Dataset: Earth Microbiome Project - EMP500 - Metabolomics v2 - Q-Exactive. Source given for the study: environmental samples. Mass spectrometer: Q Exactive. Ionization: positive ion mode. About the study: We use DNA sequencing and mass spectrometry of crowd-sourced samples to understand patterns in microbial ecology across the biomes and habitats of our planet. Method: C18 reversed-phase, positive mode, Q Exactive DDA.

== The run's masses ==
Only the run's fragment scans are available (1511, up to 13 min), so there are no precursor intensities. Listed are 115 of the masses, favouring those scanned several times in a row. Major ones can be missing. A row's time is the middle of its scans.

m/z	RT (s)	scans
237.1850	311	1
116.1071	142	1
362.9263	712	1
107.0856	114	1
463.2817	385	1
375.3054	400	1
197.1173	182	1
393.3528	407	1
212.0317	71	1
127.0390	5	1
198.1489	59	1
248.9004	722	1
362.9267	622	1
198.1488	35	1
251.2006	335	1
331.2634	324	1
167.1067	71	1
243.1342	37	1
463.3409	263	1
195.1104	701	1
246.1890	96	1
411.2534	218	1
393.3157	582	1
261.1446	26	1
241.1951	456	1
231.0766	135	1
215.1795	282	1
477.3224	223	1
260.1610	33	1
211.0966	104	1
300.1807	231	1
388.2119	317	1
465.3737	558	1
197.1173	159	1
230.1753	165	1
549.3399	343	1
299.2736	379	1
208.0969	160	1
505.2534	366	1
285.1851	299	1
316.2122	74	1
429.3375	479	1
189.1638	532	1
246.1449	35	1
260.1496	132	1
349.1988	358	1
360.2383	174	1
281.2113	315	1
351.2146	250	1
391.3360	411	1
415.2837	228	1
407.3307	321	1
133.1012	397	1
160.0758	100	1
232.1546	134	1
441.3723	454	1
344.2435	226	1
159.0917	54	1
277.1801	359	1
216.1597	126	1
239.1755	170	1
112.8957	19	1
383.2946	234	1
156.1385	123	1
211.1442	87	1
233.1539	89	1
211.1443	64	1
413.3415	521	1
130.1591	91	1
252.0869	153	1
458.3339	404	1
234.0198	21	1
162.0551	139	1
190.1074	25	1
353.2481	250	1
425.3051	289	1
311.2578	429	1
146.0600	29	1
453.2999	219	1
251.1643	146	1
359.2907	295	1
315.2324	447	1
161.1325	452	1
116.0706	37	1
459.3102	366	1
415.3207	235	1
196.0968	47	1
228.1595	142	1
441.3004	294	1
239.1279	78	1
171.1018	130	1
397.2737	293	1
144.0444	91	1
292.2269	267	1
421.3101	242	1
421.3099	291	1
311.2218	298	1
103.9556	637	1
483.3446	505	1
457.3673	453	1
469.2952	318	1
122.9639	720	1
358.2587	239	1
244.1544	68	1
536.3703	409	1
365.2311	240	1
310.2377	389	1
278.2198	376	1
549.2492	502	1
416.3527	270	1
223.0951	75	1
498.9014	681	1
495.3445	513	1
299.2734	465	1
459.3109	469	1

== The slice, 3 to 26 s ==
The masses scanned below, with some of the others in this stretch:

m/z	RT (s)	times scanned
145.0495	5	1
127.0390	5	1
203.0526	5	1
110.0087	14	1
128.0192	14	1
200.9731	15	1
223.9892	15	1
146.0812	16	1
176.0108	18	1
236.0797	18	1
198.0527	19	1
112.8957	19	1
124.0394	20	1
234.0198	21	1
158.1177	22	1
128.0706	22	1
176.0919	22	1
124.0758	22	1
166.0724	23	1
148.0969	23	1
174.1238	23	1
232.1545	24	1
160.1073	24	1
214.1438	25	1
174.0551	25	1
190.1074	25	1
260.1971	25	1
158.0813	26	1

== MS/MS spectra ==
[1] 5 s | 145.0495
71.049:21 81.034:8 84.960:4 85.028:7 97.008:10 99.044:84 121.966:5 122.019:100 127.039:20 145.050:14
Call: The ion is C6H9O4+.
Peak formulas, by exact mass: 145.050: C6H9O4+ precursor; 127.039: C6H7O3+ (loss of H2O); 99.044: C5H7O2+ (loss of CH2O2); 85.028: C4H5O2+ (loss of C2H4O2); 81.034: C5H5O+ (loss of CH2O2 + H2O); 71.049: C4H7O+ (loss of C2H2O3)

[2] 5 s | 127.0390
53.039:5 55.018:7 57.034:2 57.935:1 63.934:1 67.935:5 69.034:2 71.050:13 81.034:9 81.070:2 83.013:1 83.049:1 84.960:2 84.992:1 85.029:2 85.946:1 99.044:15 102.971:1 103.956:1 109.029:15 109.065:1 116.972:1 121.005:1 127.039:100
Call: The ion is C6H7O3+. Class: Pyrans.
Peak formulas, by exact mass: 127.039: C6H7O3+ precursor; 109.029: C6H5O2+ (loss of H2O); 99.044: C5H7O2+ (loss of CO); 85.029: C4H5O2+ (loss of C2H2O); 84.992: C3HO3+ (loss of C3H6); 83.049: C5H7O+ (loss of CO2); 83.013: C4H3O2+ (loss of C2H4O); 81.034: C5H5O+ (loss of CH2O2); 71.050: C4H7O+ (loss of C2O2); 69.034: C4H5O+ (loss of C2H2O2); 57.034: C3H5O+ (loss of C3H2O2); 55.018: C3H3O+ (loss of C3H4O2); 53.039: C4H5+ (loss of C2H2O3)

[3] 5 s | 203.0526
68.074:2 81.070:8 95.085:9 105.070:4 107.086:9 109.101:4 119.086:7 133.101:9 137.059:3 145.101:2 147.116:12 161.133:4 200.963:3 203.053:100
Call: Ion formula probably C6H12NaO6+. This scan alone may not settle the call.

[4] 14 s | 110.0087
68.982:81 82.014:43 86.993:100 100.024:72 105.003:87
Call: Reads as magnesium adduct ion (MgC3H4NO2+).

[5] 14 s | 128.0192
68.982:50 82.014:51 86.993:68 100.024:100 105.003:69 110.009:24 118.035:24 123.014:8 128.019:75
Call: Reads as magnesium adduct ion (MgC3H6NO3+).

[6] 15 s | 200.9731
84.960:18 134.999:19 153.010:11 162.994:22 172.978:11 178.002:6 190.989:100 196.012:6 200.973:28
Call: Reads as calcium adduct ion (CaC8H3NO3+).

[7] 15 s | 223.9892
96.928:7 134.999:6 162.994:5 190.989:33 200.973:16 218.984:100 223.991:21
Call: Likely metal adduct ion.

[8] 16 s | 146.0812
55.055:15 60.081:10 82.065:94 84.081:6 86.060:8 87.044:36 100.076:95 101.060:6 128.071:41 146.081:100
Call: Ion C6H12NO3+, likely [M+H]+ of C6H11NO3; structure open.
Peak formulas, by exact mass: 146.081: C6H12NO3+ precursor; 128.071: C6H10NO2+ (loss of H2O); 101.060: C5H9O2+ (loss of CH3NO); 100.076: C5H10NO+ (loss of CH2O2); 87.044: C4H7O2+ (loss of C2H5NO); 86.060: C4H8NO+ (loss of C2H4O2); 84.081: C5H10N+ (loss of CH2O3); 82.065: C5H8N+ (loss of CH2O2 + H2O); 60.081: C3H10N+ (loss of C3H2O3); 55.055: C4H7+ (loss of C2H5NO3)

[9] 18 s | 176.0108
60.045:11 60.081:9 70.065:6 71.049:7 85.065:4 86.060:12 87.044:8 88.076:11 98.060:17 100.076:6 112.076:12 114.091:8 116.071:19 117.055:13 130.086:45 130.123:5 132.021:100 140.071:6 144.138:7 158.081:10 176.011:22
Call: The ion is C7H7KNO2+. Another ion of the same compound would help confirm this.

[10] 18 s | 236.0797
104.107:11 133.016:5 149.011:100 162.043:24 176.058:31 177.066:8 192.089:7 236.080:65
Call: Tentatively Hercynine, C[N+](C)(C)C(Cc1cnc[nH]1)C(=O)[O-] (C9H15N3O2, [M+K]+). Class: Carboxylic acids and derivatives. Another ion of the same compound would help confirm this.
Peak formulas, by exact mass: 236.080: C9H15KN3O2+ precursor; 192.089: C8H15KN3+ (loss of CO2); 176.058: C7H11KN3+ (loss of C2H4O2); 162.043: C6H9KN3+ (loss of C3H6O2); 149.011: C5H6KN2O+ (loss of C4H9NO); 133.016: C5H6KN2+; 104.107: C5H14NO+

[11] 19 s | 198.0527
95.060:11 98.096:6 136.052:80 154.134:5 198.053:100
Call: [M+K]+ of C7H13NO3, probably C2:0 N-Acyl 5-aminovaleric acid, CC(=O)NCCCCC(=O)O. Another ion of the same compound would help confirm this.
Peak formulas, by exact mass: 198.053: C7H13KNO3+ precursor; 136.052: C6H11KN+ (loss of CH2O3); 98.096: C6H12N+ (loss of CHKO3)

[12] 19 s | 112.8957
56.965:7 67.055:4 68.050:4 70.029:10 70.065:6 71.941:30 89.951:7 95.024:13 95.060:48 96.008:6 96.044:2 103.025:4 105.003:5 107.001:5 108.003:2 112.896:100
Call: Unknown.

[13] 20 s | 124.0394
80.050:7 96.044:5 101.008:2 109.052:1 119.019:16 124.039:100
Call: [M+H]+ of C6H5NO2, probably nicotinic acid, O=C(O)c1cccnc1.

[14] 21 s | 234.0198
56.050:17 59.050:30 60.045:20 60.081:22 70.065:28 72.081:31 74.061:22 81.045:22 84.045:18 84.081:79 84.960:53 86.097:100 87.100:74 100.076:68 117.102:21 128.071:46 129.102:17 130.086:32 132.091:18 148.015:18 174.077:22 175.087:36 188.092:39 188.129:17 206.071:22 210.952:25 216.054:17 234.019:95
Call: Low-mass fragments fit 84.045 C4H6NO+, 81.045 C4H5N2+, 70.065 C4H8N+, 59.050 C3H7O+, 56.050 C3H6N+. Possible markers: 84.045 (glutamate or glutamine fragment), 70.065 (proline immonium).

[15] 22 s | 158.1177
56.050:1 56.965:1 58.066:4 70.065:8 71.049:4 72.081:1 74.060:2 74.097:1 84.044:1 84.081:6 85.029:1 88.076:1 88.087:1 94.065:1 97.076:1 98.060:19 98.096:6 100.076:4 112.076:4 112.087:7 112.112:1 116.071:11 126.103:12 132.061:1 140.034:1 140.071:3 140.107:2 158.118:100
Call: The ion is C8H16NO2+.
Peak formulas, by exact mass: 158.118: C8H16NO2+ precursor; 140.107: C8H14NO+ (loss of H2O); 116.071: C5H10NO2+ (loss of C3H6); 112.112: C7H14N+ (loss of CH2O2); 112.076: C6H10NO+ (loss of C2H6O); 100.076: C5H10NO+ (loss of C3H6O); 98.096: C6H12N+ (loss of C2H4O2); 98.060: C5H8NO+ (loss of C3H8O); 94.065: C6H8N+; 88.076: C4H10NO+ (loss of C4H6O); 85.029: C4H5O2+ (loss of C4H11N); 84.081: C5H10N+ (loss of C3H6O2); 84.044: C4H6NO+ (loss of C4H10O); 74.097: C4H12N+ (loss of C4H4O2); 74.060: C3H8NO+ (loss of C5H8O); 72.081: C4H10N+ (loss of C4H6O2); 71.049: C4H7O+ (loss of C4H9NO); 70.065: C4H8N+ (loss of C4H8O2); 58.066: C3H8N+; 56.050: C3H6N+

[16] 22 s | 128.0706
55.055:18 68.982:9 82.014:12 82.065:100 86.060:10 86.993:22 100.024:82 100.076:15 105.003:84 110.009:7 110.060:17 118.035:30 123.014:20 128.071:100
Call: Ion formula probably C6H10NO2+.

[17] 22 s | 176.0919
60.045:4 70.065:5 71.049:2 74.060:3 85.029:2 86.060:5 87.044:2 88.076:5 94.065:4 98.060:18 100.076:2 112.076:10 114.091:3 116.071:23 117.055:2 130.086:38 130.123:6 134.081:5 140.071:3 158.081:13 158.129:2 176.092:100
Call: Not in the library, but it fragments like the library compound (CC(O)CNC(CC(=O)O)C(=O)O) offset by -15.9949 = -O. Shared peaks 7, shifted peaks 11. Likely C7H13NO4, observed as [M+H]+. The formula is firmer than the structure.
Peak formulas, by exact mass: 176.092: C7H14NO4+ precursor; 158.081: C7H12NO3+ (loss of H2O); 140.071: C7H10NO2+ (loss of 2 H2O); 130.086: C6H12NO2+ (loss of CH2O2); 116.071: C5H10NO2+ (loss of C2H4O2); 112.076: C6H10NO+ (loss of CH2O2 + H2O); 100.076: C5H10NO+ (loss of C2H4O3); 98.060: C5H8NO+ (loss of C2H6O3); 94.065: C6H8N+; 86.060: C4H8NO+ (loss of C3H6O3); 70.065: C4H8N+

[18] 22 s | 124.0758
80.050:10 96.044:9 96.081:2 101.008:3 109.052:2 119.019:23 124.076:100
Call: Ion C7H10NO+, likely [M+H]+ of C7H9NO; structure open.

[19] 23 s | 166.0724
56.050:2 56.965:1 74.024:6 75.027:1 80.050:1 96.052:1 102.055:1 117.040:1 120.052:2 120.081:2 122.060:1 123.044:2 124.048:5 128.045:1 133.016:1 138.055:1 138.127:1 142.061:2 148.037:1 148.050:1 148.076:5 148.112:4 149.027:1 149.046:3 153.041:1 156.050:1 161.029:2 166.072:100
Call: The ion is C6H8N5O+. This scan alone may not settle the call.

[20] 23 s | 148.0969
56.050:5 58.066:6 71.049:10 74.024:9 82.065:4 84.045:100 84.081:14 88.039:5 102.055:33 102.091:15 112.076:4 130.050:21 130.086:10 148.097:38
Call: The ion is C6H14NO3+. Class: Carboxylic acids and derivatives.
Peak formulas, by exact mass: 148.097: C6H14NO3+ precursor; 130.086: C6H12NO2+ (loss of H2O); 112.076: C6H10NO+ (loss of 2 H2O); 102.091: C5H12NO+ (loss of CH2O2); 102.055: C4H8NO2+ (loss of C2H6O); 88.039: C3H6NO2+ (loss of C3H8O); 84.081: C5H10N+ (loss of CH2O2 + H2O); 84.045: C4H6NO+; 82.065: C5H8N+; 74.024: C2H4NO2+ (loss of C4H10O); 71.049: C4H7O+ (loss of C2H7NO2); 58.066: C3H8N+ (loss of C3H6O3); 56.050: C3H6N+ (loss of C3H8O3)

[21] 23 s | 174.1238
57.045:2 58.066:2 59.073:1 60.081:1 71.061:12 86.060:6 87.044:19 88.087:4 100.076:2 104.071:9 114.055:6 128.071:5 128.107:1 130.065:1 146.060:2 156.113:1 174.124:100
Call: Ion C7H16N3O2+, likely [M+H]+ of C7H15N3O2; structure open.
Peak formulas, by exact mass: 174.124: C7H16N3O2+ precursor; 156.113: C7H14N3O+ (loss of H2O); 128.071: C6H10NO2+ (loss of CH6N2); 114.055: C5H8NO2+ (loss of C2H8N2); 104.071: C4H10NO2+ (loss of C3H6N2); 100.076: C5H10NO+ (loss of C2H6N2O); 88.087: C3H10N3+ (loss of C4H6O2); 87.044: C4H7O2+ (loss of C3H9N3); 86.060: C4H8NO+ (loss of C3H8N2O); 71.061: C3H7N2+; 60.081: C3H10N+; 58.066: C3H8N+; 57.045: C2H5N2+
Structure candidates for C7H15N3O2 [M+H]+, most likely first: 4-[[amino(dimethylamino)methylidene]amino]butanoic acid, CN(C)C(N)=NCCCC(=O)O, p=0.13; other, p=0.87

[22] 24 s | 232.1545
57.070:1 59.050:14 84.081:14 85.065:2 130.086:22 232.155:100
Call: The ion is C11H22NO4+.
Peak formulas, by exact mass: 232.155: C11H22NO4+ precursor; 130.086: C6H12NO2+; 85.065: C5H9O+; 84.081: C5H10N+; 59.050: C3H7O+; 57.070: C4H9+

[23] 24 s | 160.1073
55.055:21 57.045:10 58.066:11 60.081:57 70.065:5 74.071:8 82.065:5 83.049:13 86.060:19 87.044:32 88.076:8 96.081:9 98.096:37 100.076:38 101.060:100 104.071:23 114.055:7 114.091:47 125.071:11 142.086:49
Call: Neutral losses: H2O + NH3 to 125.071. Low-mass fragments fit 114.091 C6H12NO+, 114.055 C5H8NO2+, 104.071 C4H10NO2+, 101.060 C5H9O2+, 100.076 C5H10NO+, 88.076 C4H10NO+, 87.044 C4H7O2+, 86.060 C4H8NO+, 83.049 C5H7O+, 74.071 C2H8N3+, 70.065 C4H8N+, 60.081 C3H10N+, 58.066 C3H8N+, 57.045 C2H5N2+, 55.055 C4H7+.

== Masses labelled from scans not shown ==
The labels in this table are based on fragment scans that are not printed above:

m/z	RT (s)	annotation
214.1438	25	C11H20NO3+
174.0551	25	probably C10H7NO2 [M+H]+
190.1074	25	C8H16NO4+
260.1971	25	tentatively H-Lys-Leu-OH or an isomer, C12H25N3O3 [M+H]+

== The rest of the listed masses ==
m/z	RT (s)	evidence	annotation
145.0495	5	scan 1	C6H9O4+
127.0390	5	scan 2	C6H7O3+
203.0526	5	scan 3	tentatively C6H12NaO6+
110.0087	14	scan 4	probably a magnesium adduct ion
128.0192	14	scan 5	probably a magnesium adduct ion
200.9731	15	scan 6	probably a calcium adduct ion
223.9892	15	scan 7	probably a metal adduct ion
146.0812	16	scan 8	probably C6H11NO3 [M+H]+
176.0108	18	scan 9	probably C7H7KNO2+
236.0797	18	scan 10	tentatively Hercynine, C9H15N3O2 [M+K]+
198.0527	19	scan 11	likely C2:0 N-Acyl 5-aminovaleric acid, C7H13NO3 [M+K]+
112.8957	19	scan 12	no label
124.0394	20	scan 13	likely nicotinic acid, C6H5NO2 [M+H]+
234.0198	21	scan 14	no label
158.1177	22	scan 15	C8H16NO2+
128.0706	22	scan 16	tentatively C6H10NO2+
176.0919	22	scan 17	probably C7H13NO4 [M+H]+
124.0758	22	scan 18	probably C7H9NO [M+H]+
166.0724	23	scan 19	probably C6H8N5O+
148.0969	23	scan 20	C6H14NO3+
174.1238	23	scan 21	probably C7H15N3O2 [M+H]+
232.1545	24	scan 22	C11H22NO4+
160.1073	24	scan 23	no label
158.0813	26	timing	probably [M+H-H2O]+ of the molecule that gives 176.0919 (C7H13NO4)

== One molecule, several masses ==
- At 22 s, 2 masses probably come from one molecule, C7H13NO4: 176.0919 [M+H]+ and 158.0813 [M+H-H2O]+.